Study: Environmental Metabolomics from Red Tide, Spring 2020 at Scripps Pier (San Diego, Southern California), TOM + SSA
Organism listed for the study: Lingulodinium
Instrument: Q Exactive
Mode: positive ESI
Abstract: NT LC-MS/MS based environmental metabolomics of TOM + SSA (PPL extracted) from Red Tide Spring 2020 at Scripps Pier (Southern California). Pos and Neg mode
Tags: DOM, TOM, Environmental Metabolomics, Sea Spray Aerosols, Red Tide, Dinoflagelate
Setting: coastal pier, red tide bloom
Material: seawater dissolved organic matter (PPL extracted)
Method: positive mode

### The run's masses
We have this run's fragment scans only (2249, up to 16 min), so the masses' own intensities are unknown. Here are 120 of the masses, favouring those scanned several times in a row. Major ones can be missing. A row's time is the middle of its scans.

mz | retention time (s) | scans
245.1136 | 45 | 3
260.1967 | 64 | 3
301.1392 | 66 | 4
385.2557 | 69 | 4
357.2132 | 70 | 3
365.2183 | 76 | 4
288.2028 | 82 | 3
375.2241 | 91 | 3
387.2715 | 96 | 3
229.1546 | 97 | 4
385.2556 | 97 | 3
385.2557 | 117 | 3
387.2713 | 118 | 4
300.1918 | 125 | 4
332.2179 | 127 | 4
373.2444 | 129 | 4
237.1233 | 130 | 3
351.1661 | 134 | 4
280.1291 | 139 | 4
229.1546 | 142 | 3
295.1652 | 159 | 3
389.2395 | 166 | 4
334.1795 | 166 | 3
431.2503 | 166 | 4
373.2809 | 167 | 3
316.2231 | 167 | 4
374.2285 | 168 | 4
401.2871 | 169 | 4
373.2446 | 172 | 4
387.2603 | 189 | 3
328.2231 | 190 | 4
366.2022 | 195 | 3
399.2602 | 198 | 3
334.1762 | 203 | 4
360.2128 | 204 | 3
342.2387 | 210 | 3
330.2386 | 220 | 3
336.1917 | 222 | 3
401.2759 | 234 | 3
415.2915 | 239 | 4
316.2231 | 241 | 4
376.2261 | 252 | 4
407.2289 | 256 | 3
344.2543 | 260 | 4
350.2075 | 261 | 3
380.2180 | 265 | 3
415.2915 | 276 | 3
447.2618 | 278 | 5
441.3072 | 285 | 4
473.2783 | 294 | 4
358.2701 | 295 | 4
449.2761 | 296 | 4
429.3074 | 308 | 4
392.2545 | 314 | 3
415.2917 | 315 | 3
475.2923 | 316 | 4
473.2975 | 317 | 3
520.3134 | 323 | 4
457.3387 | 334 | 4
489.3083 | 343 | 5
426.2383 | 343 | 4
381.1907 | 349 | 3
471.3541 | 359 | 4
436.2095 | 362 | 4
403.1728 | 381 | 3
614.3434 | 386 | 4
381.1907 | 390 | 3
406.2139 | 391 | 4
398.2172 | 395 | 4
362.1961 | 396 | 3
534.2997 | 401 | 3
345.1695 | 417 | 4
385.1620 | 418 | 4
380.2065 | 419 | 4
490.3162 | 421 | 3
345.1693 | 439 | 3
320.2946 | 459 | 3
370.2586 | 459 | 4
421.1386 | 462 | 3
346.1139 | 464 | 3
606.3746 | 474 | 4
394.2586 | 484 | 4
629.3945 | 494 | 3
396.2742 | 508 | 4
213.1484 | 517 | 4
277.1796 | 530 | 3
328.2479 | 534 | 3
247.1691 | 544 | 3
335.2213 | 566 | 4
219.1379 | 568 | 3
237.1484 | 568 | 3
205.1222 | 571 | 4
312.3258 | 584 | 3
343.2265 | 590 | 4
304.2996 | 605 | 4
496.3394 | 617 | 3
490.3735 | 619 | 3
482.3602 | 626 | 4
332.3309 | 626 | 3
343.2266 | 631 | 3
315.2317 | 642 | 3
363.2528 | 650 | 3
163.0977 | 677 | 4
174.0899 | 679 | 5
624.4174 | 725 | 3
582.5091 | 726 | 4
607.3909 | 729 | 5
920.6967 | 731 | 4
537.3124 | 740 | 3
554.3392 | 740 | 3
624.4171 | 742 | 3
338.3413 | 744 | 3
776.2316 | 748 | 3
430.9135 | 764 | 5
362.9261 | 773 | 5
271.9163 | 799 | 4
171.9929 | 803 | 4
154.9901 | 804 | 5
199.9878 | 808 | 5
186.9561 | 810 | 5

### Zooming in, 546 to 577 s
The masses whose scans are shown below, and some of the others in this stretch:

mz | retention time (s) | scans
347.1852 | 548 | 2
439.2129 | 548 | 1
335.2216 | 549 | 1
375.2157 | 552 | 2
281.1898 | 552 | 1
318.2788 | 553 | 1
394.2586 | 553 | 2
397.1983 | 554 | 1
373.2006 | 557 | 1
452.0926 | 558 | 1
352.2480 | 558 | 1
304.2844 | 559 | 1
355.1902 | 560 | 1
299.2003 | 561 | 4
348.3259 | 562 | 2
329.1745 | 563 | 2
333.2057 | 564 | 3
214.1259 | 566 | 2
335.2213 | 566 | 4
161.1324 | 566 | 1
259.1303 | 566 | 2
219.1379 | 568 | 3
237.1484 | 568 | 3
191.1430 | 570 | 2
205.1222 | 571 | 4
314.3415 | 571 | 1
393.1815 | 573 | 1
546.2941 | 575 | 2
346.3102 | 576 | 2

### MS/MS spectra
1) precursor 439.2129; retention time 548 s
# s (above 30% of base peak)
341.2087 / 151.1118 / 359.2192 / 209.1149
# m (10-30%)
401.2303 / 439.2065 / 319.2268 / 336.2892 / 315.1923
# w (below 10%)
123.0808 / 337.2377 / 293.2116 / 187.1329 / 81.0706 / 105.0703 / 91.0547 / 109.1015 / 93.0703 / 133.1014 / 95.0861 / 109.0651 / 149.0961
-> Low-mass fragments fit 151.1118 C10H15O+, 123.0808 C8H11O+, 105.0703 C8H9+, 91.0547 C7H7+.

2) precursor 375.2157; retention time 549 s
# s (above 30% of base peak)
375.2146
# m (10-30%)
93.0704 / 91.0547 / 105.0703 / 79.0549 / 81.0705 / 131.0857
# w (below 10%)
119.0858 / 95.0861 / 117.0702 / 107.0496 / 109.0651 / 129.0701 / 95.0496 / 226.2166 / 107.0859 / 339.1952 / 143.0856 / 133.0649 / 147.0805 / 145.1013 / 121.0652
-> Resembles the [M+H]+ spectrum of Bufarenogin (CC12CCC(O)CC1CCC1C2C(=O)C(O)C2(C)C(c3ccc(=O)oc3)CCC12O, m/z 417.2272); the precursor differs by -C2H2O. (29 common, 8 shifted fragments) Formula C22H30O5, [M+H]+. Treat the relationship as a lead only.
Fragment ions:
79.0549 C6H7+
81.0705 C6H9+
91.0547 C7H7+
93.0704 C7H9+
95.0496 C6H7O+
95.0861 C7H11+
105.0703 C8H9+
107.0496 C7H7O+
107.0859 C8H11+
109.0651 C7H9O+
117.0702 C9H9+
119.0858 C9H11+
121.0652 C8H9O+
129.0701 C10H9+
131.0857 C10H11+
133.0649 C9H9O+
143.0856 C11H11+
145.1013 C11H13+
147.0805 C10H11O+
375.2146 C22H31O5+ (precursor)

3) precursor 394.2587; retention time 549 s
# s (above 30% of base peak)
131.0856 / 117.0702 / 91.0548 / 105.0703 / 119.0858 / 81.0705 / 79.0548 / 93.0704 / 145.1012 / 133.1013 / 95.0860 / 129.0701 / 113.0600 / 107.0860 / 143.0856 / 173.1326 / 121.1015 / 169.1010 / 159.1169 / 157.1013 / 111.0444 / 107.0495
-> Likely formula C22H32O5 ([M+NH4]+, ion C22H36NO5+).
Fragment ions:
79.0548 C6H7+
81.0705 C6H9+
91.0548 C7H7+
93.0704 C7H9+
95.0860 C7H11+
105.0703 C8H9+
107.0495 C7H7O+
107.0860 C8H11+
111.0444 C6H7O2+
113.0600 C6H9O2+
117.0702 C9H9+
119.0858 C9H11+
121.1015 C9H13+
129.0701 C10H9+
131.0856 C10H11+
133.1013 C10H13+
143.0856 C11H11+
145.1012 C11H13+
157.1013 C12H13+
159.1169 C12H15+
169.1010 C13H13+
173.1326 C13H17+

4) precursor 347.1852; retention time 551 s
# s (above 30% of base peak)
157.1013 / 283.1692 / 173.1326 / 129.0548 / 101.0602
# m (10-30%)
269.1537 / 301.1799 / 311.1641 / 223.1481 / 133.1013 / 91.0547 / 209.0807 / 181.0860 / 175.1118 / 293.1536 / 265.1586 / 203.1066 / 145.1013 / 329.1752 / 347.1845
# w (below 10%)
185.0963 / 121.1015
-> The ion is C20H27O5+.
Fragment ions:
91.0547 C7H7+
101.0602 C5H9O2+
121.1015 C9H13+
129.0548 C6H9O3+
133.1013 C10H13+
145.1013 C11H13+
157.1013 C12H13+ loss of C8H14O5
173.1326 C13H17+ loss of C7H10O5
175.1118 C12H15O+ loss of C8H12O4
181.0860 C10H13O3+ loss of C10H14O2
185.0963 C13H13O+ loss of C7H14O4
203.1066 C13H15O2+ loss of C7H12O3
209.0807 C11H13O4+ loss of C9H14O
223.1481 C17H19+ loss of C3H8O5
265.1586 C19H21O+
269.1537 C18H21O2+ loss of C2H6O3
283.1692 C19H23O2+ loss of CH2O2 + H2O
293.1536 C20H21O2+ loss of 3 H2O
301.1799 C19H25O3+ loss of CH2O2
311.1641 C20H23O3+ loss of 2 H2O
329.1752 C20H25O4+ loss of H2O
347.1845 C20H27O5+ (precursor)

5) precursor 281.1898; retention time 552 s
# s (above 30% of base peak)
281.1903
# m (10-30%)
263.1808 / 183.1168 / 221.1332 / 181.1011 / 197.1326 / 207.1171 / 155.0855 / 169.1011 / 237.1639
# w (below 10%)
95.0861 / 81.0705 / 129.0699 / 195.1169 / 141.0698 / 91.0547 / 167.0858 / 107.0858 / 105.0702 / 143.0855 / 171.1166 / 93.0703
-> The ion is C20H25O+.
Fragment ions:
81.0705 C6H9+
91.0547 C7H7+ loss of C13H18O
93.0703 C7H9+ loss of C13H16O
95.0861 C7H11+ loss of C13H14O
105.0702 C8H9+ loss of C12H16O
107.0858 C8H11+ loss of C12H14O
129.0699 C10H9+ loss of C10H16O
141.0698 C11H9+ loss of C9H16O
143.0855 C11H11+ loss of C9H14O
155.0855 C12H11+ loss of C8H14O
167.0858 C13H11+ loss of C7H14O
169.1011 C13H13+ loss of C7H12O
171.1166 C13H15+ loss of C7H10O
181.1011 C14H13+ loss of C6H12O
183.1168 C14H15+ loss of C6H10O
195.1169 C15H15+ loss of C5H10O
197.1326 C15H17+ loss of C5H8O
207.1171 C16H15+ loss of C4H10O
221.1332 C17H17+ loss of C3H8O
237.1639 C18H21+ loss of C2H4O
263.1808 C20H23+ loss of H2O
281.1903 C20H25O+ (precursor)

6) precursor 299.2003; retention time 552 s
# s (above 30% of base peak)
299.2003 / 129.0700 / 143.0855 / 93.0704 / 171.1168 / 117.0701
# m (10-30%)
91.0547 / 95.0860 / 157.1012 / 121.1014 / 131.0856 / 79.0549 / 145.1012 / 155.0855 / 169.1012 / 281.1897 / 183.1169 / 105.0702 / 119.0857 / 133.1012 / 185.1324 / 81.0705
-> The ion is C20H27O2+.
Fragment ions:
79.0549 C6H7+
81.0705 C6H9+
91.0547 C7H7+
93.0704 C7H9+
95.0860 C7H11+
105.0702 C8H9+ loss of C12H18O2
117.0701 C9H9+ loss of C11H18O2
119.0857 C9H11+ loss of C11H16O2
121.1014 C9H13+ loss of C11H14O2
129.0700 C10H9+ loss of C10H18O2
131.0856 C10H11+ loss of C10H16O2
133.1012 C10H13+ loss of C10H14O2
143.0855 C11H11+ loss of C9H16O2
145.1012 C11H13+ loss of C9H14O2
155.0855 C12H11+ loss of C8H16O2
157.1012 C12H13+ loss of C8H14O2
169.1012 C13H13+ loss of C7H14O2
171.1168 C13H15+ loss of C7H12O2
183.1169 C14H15+ loss of C6H12O2
185.1324 C14H17+ loss of C6H10O2
281.1897 C20H25O+ loss of H2O
299.2003 C20H27O2+ (precursor)

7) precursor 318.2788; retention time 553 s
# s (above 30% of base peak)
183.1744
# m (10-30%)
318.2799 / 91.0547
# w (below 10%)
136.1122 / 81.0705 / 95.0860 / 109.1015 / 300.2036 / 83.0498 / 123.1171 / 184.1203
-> The ion is C21H36NO+.
Fragment ions:
81.0705 C6H9+
91.0547 C7H7+
95.0860 C7H11+
109.1015 C8H13+
136.1122 C9H14N+ loss of C12H22O
183.1744 C12H23O+ loss of C9H13N
318.2799 C21H36NO+ (precursor)

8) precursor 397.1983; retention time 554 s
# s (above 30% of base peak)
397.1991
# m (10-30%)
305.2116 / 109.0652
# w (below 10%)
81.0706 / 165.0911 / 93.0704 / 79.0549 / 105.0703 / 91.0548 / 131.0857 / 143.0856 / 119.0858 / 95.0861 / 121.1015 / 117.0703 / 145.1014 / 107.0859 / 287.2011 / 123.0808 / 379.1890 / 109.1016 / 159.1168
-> Best ion formula, uncertain: C22H30NaO5+.
Fragment ions:
79.0549 C6H7+
81.0706 C6H9+
91.0548 C7H7+
93.0704 C7H9+
95.0861 C7H11+
105.0703 C8H9+
107.0859 C8H11+
109.0652 C7H9O+
109.1016 C8H13+
117.0703 C9H9+
119.0858 C9H11+
121.1015 C9H13+
123.0808 C8H11O+
131.0857 C10H11+
143.0856 C11H11+
145.1014 C11H13+
159.1168 C12H15+
165.0911 C10H13O2+
287.2011 C19H27O2+ loss of C3H3NaO3
305.2116 C19H29O3+ loss of C3HNaO2
379.1890 C22H28NaO4+ loss of H2O
397.1991 C22H30NaO5+ (precursor)

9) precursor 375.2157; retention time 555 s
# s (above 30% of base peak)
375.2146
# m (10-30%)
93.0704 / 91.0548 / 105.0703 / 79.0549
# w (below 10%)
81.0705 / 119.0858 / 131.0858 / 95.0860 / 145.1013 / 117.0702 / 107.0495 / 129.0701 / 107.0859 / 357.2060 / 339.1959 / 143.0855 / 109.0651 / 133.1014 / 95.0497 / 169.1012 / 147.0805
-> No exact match. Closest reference: Bufarenogin, CC12CCC(O)CC1CCC1C2C(=O)C(O)C2(C)C(c3ccc(=O)oc3)CCC12O ([M+H]+ 417.2272), shifted by -42.0106 (-C2H2O). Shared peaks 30, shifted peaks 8. Ion C22H31O5+, neutral C22H30O5. Treat the relationship as a lead only.
Fragment ions:
79.0549 C6H7+
81.0705 C6H9+
91.0548 C7H7+
93.0704 C7H9+
95.0497 C6H7O+
95.0860 C7H11+
105.0703 C8H9+
107.0495 C7H7O+
107.0859 C8H11+
109.0651 C7H9O+
117.0702 C9H9+
119.0858 C9H11+
129.0701 C10H9+
131.0858 C10H11+
133.1014 C10H13+
143.0855 C11H11+
145.1013 C11H13+
147.0805 C10H11O+
169.1012 C13H13+
357.2060 C22H29O4+ loss of H2O
375.2146 C22H31O5+ (precursor)

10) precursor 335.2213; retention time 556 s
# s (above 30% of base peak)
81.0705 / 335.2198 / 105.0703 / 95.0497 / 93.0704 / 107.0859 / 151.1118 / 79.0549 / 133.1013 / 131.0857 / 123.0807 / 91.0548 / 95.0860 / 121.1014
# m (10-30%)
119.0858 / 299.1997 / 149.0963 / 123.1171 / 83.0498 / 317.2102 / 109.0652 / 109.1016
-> Low-mass fragments fit 151.1118 C10H15O+, 149.0963 C10H13O+, 133.1013 C10H13+, 131.0857 C10H11+, 123.1171 C9H15+, 123.0807 C8H11O+, 121.1014 C9H13+, 119.0858 C9H11+, 109.1016 C8H13+, 109.0652 C7H9O+, 107.0859 C8H11+, 105.0703 C8H9+, 95.0860 C7H11+, 95.0497 C6H7O+, 93.0704 C7H9+, 91.0548 C7H7+, 83.0498 C5H7O+. Commonly read as 91.0548 (benzyl or tropylium), though other structures fit.

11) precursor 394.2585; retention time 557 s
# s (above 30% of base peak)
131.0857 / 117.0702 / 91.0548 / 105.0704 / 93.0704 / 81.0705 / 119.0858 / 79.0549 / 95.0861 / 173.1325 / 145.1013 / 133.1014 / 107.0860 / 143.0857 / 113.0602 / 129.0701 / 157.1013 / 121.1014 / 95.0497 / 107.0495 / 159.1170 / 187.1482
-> Likely formula C22H32O5 ([M+NH4]+, ion C22H36NO5+).
Fragment ions:
79.0549 C6H7+
81.0705 C6H9+
91.0548 C7H7+
93.0704 C7H9+
95.0497 C6H7O+
95.0861 C7H11+
105.0704 C8H9+
107.0495 C7H7O+
107.0860 C8H11+
113.0602 C6H9O2+
117.0702 C9H9+
119.0858 C9H11+
121.1014 C9H13+
129.0701 C10H9+
131.0857 C10H11+
133.1014 C10H13+
143.0857 C11H11+
145.1013 C11H13+
157.1013 C12H13+
159.1170 C12H15+
173.1325 C13H17+
187.1482 C14H19+

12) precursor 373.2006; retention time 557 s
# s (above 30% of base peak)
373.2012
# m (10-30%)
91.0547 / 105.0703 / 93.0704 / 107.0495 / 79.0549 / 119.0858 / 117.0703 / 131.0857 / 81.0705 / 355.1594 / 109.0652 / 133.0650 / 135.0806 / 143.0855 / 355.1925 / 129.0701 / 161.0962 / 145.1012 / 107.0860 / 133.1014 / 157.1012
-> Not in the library, but it fragments like Canrenoic acid (CC12CCC(=O)C=C1C=CC1C2CCC2(C)C1CCC2(O)CCC(=O)O) offset by +13.9793 = +O -H2. (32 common, 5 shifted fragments) Ion C22H29O5+, neutral C22H28O5. Suggests CH2 oxidized to a carbonyl. The link is tentative.
Fragment ions:
79.0549 C6H7+
81.0705 C6H9+
91.0547 C7H7+
93.0704 C7H9+
105.0703 C8H9+
107.0495 C7H7O+
107.0860 C8H11+
109.0652 C7H9O+
117.0703 C9H9+
119.0858 C9H11+
129.0701 C10H9+
131.0857 C10H11+
133.0650 C9H9O+
133.1014 C10H13+
135.0806 C9H11O+
143.0855 C11H11+
145.1012 C11H13+
157.1012 C12H13+
161.0962 C11H13O+
373.2012 C22H29O5+ (precursor)

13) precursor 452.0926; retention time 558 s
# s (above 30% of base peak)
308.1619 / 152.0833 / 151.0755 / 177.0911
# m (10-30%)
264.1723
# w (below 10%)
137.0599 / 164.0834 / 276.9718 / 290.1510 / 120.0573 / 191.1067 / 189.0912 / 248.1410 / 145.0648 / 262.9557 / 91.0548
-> Low-mass fragments fit 151.0755 C9H11O2+, 137.0599 C8H9O2+.

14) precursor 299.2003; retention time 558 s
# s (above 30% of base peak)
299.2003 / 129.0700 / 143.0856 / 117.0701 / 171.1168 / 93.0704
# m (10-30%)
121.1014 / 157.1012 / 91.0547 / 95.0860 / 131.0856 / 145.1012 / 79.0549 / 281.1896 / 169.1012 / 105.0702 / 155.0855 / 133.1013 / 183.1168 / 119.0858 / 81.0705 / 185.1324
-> The ion is C20H27O2+.
Fragment ions:
79.0549 C6H7+
81.0705 C6H9+
91.0547 C7H7+
93.0704 C7H9+
95.0860 C7H11+
105.0702 C8H9+ loss of C12H18O2
117.0701 C9H9+ loss of C11H18O2
119.0858 C9H11+ loss of C11H16O2
121.1014 C9H13+ loss of C11H14O2
129.0700 C10H9+ loss of C10H18O2
131.0856 C10H11+ loss of C10H16O2
133.1013 C10H13+ loss of C10H14O2
143.0856 C11H11+ loss of C9H16O2
145.1012 C11H13+ loss of C9H14O2
155.0855 C12H11+ loss of C8H16O2
157.1012 C12H13+ loss of C8H14O2
169.1012 C13H13+ loss of C7H14O2
171.1168 C13H15+ loss of C7H12O2
183.1168 C14H15+ loss of C6H12O2
185.1324 C14H17+ loss of C6H10O2
281.1896 C20H25O+ loss of H2O
299.2003 C20H27O2+ (precursor)

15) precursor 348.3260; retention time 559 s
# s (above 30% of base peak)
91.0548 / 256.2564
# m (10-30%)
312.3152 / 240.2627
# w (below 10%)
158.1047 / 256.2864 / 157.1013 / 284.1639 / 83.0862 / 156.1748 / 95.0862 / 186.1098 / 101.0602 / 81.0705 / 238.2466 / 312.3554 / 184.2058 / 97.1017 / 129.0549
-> The ion is C23H42NO+.
Fragment ions:
83.0862 C6H11+
91.0548 C7H7+
156.1748 C10H22N+ loss of C13H20O
157.1013 C12H13+

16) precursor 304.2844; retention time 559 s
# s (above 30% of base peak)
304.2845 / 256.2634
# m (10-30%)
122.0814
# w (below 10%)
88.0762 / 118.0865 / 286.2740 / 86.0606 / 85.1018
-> Tentatively N,N-bis(2-hydroxyethyl)tridecan-1-amine oxide, CCCCCCCCCCCCC[N+]([O-])(CCO)CCO or a related isomer (C17H37NO3, [M+H]+).
Fragment ions:
86.0606 C4H8NO+
88.0762 C4H10NO+
118.0865 C5H12NO2+ loss of C12H26O
122.0814 C4H12NO3+ loss of C13H26
256.2634 C16H34NO+ loss of CH4O2
286.2740 C17H36NO2+ loss of H2O
304.2845 C17H38NO3+ (precursor)

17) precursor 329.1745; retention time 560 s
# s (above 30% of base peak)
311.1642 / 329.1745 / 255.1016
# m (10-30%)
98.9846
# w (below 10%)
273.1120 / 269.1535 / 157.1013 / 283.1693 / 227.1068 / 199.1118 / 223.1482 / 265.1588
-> The ion is C20H25O4+.
Fragment ions:
157.1013 C12H13+ loss of C8H12O4
199.1118 C14H15O+ loss of C6H10O3
223.1482 C17H19+ loss of C3H6O4
227.1068 C15H15O2+ loss of C5H10O2
255.1016 C16H15O3+ loss of C4H10O
265.1588 C19H21O+ loss of CH2O2 + H2O
269.1535 C18H21O2+ loss of C2H4O2
273.1120 C16H17O4+ loss of C4H8
283.1693 C19H23O2+ loss of CH2O2
311.1642 C20H23O3+ loss of H2O
329.1745 C20H25O4+ (precursor)

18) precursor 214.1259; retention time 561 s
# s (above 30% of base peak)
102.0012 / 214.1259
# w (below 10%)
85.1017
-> C11H19NOS, seen as [M+H]+; assigned to Octhilinone, CCCCCCCCn1sccc1=O.
Possible structures for C11H19NOS [M+H]+ (probability):
Octhilinone, CCCCCCCCn1sccc1=O (93%)
other (7%)
Fragment ions:
102.0012 C3H4NOS+ loss of C8H16
214.1259 C11H20NOS+ (precursor)

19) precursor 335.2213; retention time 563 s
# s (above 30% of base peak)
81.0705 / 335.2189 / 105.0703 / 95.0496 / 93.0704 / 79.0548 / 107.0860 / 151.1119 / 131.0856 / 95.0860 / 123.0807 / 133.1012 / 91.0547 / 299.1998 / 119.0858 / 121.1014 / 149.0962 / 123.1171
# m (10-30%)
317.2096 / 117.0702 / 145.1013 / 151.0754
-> Level 3: C20H30O4 | [M+H]+ | 7-hydroxy-1,4a-dimethyl-9-oxo-7-propan-2-yl-2,3,4,4b,5,6,10,10a-octahydrophenanthrene-1-carboxylic acid or isomer | CC(C)C1(O)C=C2C(=O)CC3C(C)(C(=O)O)CCCC3(C)C2CC1. Class: Prenol lipids.
Fragment ions:
79.0548 C6H7+
81.0705 C6H9+
91.0547 C7H7+
93.0704 C7H9+
95.0496 C6H7O+
95.0860 C7H11+
105.0703 C8H9+
107.0860 C8H11+
117.0702 C9H9+
119.0858 C9H11+
121.1014 C9H13+
123.0807 C8H11O+
131.0856 C10H11+
133.1012 C10H13+
145.1013 C11H13+ loss of C9H18O4
149.0962 C10H13O+ loss of C10H18O3
335.2189 C20H31O4+ (precursor)

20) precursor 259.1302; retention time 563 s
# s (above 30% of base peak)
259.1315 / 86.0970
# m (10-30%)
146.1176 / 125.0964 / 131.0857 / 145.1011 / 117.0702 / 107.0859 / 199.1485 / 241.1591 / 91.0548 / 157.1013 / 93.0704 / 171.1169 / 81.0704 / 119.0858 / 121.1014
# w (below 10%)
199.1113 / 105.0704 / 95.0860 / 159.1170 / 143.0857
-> Low-mass fragments fit 159.1170 C12H15+, 146.1176 C7H16NO2+, 145.1011 C11H13+, 131.0857 C10H11+, 125.0964 C8H13O+, 121.1014 C9H13+, 119.0858 C9H11+, 117.0702 C9H9+, 107.0859 C8H11+, 105.0704 C8H9+, 95.0860 C7H11+, 93.0704 C7H9+, 91.0548 C7H7+, 86.0970 C5H12N+, 81.0704 C6H9+. Commonly read as 91.0548 (benzyl or tropylium), 86.0970 (leucine or isoleucine immonium), though other structures fit.

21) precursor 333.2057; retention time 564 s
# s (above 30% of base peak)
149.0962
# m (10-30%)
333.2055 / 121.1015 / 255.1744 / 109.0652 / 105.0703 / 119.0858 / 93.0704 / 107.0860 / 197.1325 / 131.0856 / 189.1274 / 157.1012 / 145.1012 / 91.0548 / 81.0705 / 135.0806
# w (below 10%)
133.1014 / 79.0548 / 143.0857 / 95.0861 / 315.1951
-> The ion is C20H29O4+.
Fragment ions:
79.0548 C6H7+
81.0705 C6H9+
91.0548 C7H7+
93.0704 C7H9+
95.0861 C7H11+
105.0703 C8H9+
107.0860 C8H11+
109.0652 C7H9O+
119.0858 C9H11+
121.1015 C9H13+
131.0856 C10H11+
133.1014 C10H13+
135.0806 C9H11O+ loss of C11H18O3
143.0857 C11H11+ loss of C9H18O4
145.1012 C11H13+ loss of C9H16O4
149.0962 C10H13O+ loss of C10H16O3
157.1012 C12H13+ loss of C8H16O4
189.1274 C13H17O+ loss of C7H12O3
197.1325 C15H17+ loss of C5H12O4
255.1744 C18H23O+ loss of C2H6O3
315.1951 C20H27O3+ loss of H2O
333.2055 C20H29O4+ (precursor)

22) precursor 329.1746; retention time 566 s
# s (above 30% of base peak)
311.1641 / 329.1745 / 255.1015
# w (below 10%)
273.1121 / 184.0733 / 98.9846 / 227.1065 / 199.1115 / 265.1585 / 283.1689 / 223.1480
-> The ion is C20H25O4+.
Fragment ions:
199.1115 C14H15O+ loss of C6H10O3
227.1065 C15H15O2+ loss of C5H10O2
255.1015 C16H15O3+ loss of C4H10O
273.1121 C16H17O4+ loss of C4H8
311.1641 C20H23O3+ loss of H2O
329.1745 C20H25O4+ (precursor)

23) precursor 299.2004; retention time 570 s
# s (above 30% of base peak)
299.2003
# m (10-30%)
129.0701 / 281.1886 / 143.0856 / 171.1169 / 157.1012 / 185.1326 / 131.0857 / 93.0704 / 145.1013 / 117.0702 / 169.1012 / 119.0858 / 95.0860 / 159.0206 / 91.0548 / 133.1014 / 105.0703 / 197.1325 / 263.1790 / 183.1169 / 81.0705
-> The ion is C20H27O2+.
Fragment ions:
81.0705 C6H9+
91.0548 C7H7+
93.0704 C7H9+
95.0860 C7H11+
105.0703 C8H9+ loss of C12H18O2
117.0702 C9H9+ loss of C11H18O2
119.0858 C9H11+ loss of C11H16O2
129.0701 C10H9+ loss of C10H18O2
131.0857 C10H11+ loss of C10H16O2
133.1014 C10H13+ loss of C10H14O2
143.0856 C11H11+ loss of C9H16O2
145.1013 C11H13+ loss of C9H14O2
157.1012 C12H13+ loss of C8H14O2
169.1012 C13H13+ loss of C7H14O2
171.1169 C13H15+ loss of C7H12O2
183.1169 C14H15+ loss of C6H12O2
185.1326 C14H17+ loss of C6H10O2
197.1325 C15H17+ loss of C5H10O2
263.1790 C20H23+ loss of 2 H2O
299.2003 C20H27O2+ (precursor)

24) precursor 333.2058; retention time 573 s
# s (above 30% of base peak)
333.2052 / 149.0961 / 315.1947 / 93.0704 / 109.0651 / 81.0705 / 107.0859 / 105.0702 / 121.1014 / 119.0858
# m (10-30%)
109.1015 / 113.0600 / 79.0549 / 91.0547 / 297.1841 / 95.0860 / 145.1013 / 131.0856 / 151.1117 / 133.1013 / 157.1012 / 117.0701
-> The ion is C20H29O4+.
Fragment ions:
79.0549 C6H7+
81.0705 C6H9+
91.0547 C7H7+
93.0704 C7H9+
95.0860 C7H11+
105.0702 C8H9+
107.0859 C8H11+
109.0651 C7H9O+
109.1015 C8H13+
113.0600 C6H9O2+
117.0701 C9H9+
119.0858 C9H11+
121.1014 C9H13+
131.0856 C10H11+
133.1013 C10H13+
145.1013 C11H13+ loss of C9H16O4
149.0961 C10H13O+ loss of C10H16O3
151.1117 C10H15O+ loss of C10H14O3
157.1012 C12H13+ loss of C8H16O4
333.2052 C20H29O4+ (precursor)

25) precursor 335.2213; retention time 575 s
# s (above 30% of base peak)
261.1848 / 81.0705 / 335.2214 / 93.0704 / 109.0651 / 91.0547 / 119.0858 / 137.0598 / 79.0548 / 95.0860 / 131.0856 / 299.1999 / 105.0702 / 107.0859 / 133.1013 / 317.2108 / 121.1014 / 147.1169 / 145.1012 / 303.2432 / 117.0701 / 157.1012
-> Likely formula C20H30O4 ([M+H]+, ion C20H31O4+).
Fragment ions:
79.0548 C6H7+
81.0705 C6H9+
91.0547 C7H7+
93.0704 C7H9+
95.0860 C7H11+
105.0702 C8H9+
107.0859 C8H11+
109.0651 C7H9O+
117.0701 C9H9+
119.0858 C9H11+
121.1014 C9H13+
131.0856 C10H11+
133.1013 C10H13+
137.0598 C8H9O2+ loss of C12H22O2
145.1012 C11H13+ loss of C9H18O4
147.1169 C11H15+ loss of C9H16O4
157.1012 C12H13+ loss of C8H18O4
261.1848 C17H25O2+ loss of C3H6O2
317.2108 C20H29O3+ loss of H2O
335.2214 C20H31O4+ (precursor)

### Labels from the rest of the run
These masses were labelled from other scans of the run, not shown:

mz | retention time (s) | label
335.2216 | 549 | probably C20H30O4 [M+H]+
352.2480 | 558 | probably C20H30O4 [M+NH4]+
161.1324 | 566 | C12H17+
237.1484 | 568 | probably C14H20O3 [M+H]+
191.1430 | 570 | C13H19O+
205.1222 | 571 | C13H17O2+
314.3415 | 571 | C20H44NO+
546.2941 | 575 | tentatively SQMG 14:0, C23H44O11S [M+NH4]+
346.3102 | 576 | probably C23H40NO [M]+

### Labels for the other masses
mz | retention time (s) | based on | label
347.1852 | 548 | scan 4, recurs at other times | C20H27O5+ (perhaps background, or a peak's tail)
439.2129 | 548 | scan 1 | no label
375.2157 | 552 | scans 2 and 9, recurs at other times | probably C22H30O5 [M+H]+ (perhaps background, or a peak's tail)
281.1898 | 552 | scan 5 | C20H25O+
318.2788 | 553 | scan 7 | C21H36NO+
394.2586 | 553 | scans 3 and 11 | probably C22H32O5 [M+NH4]+
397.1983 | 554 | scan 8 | tentatively C22H30NaO5+
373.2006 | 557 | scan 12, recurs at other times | C22H29O5+ (perhaps background, or a peak's tail)
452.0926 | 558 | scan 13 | no label
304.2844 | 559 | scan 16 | tentatively N,N-bis(2-hydroxyethyl)tridecan-1-amine oxide or an isomer, C17H37NO3 [M+H]+, usually a lab contaminant
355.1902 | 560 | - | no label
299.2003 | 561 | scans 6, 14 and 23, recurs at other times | C20H27O2+ (perhaps background, or a peak's tail)
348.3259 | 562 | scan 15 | C23H42NO+
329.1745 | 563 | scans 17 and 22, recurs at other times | C20H25O4+ (perhaps background, or a peak's tail)
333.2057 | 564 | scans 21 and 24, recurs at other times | C20H29O4+ (perhaps background, or a peak's tail)
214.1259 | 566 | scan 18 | Octhilinone, C11H19NOS [M+H]+, usually a lab contaminant
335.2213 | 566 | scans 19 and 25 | tentatively 7-hydroxy-1,4a-dimethyl-9-oxo-7-propan-2-yl-2,3,4,4b,5,6,10,10a-octahydrophenanthrene-1-carboxylic acid or an isomer, C20H30O4 [M+H]+
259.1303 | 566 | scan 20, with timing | probably [M+Na]+ of the molecule that gives 237.1484 (C14H20O3)
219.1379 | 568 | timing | probably [M+H-H2O]+ of the molecule that gives 237.1484 (C14H20O3)
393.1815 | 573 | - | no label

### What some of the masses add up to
- At 568 s, 3 masses probably come from one molecule, C14H20O3: 237.1484 [M+H]+, 259.1303 [M+Na]+ and 219.1379 [M+H-H2O]+.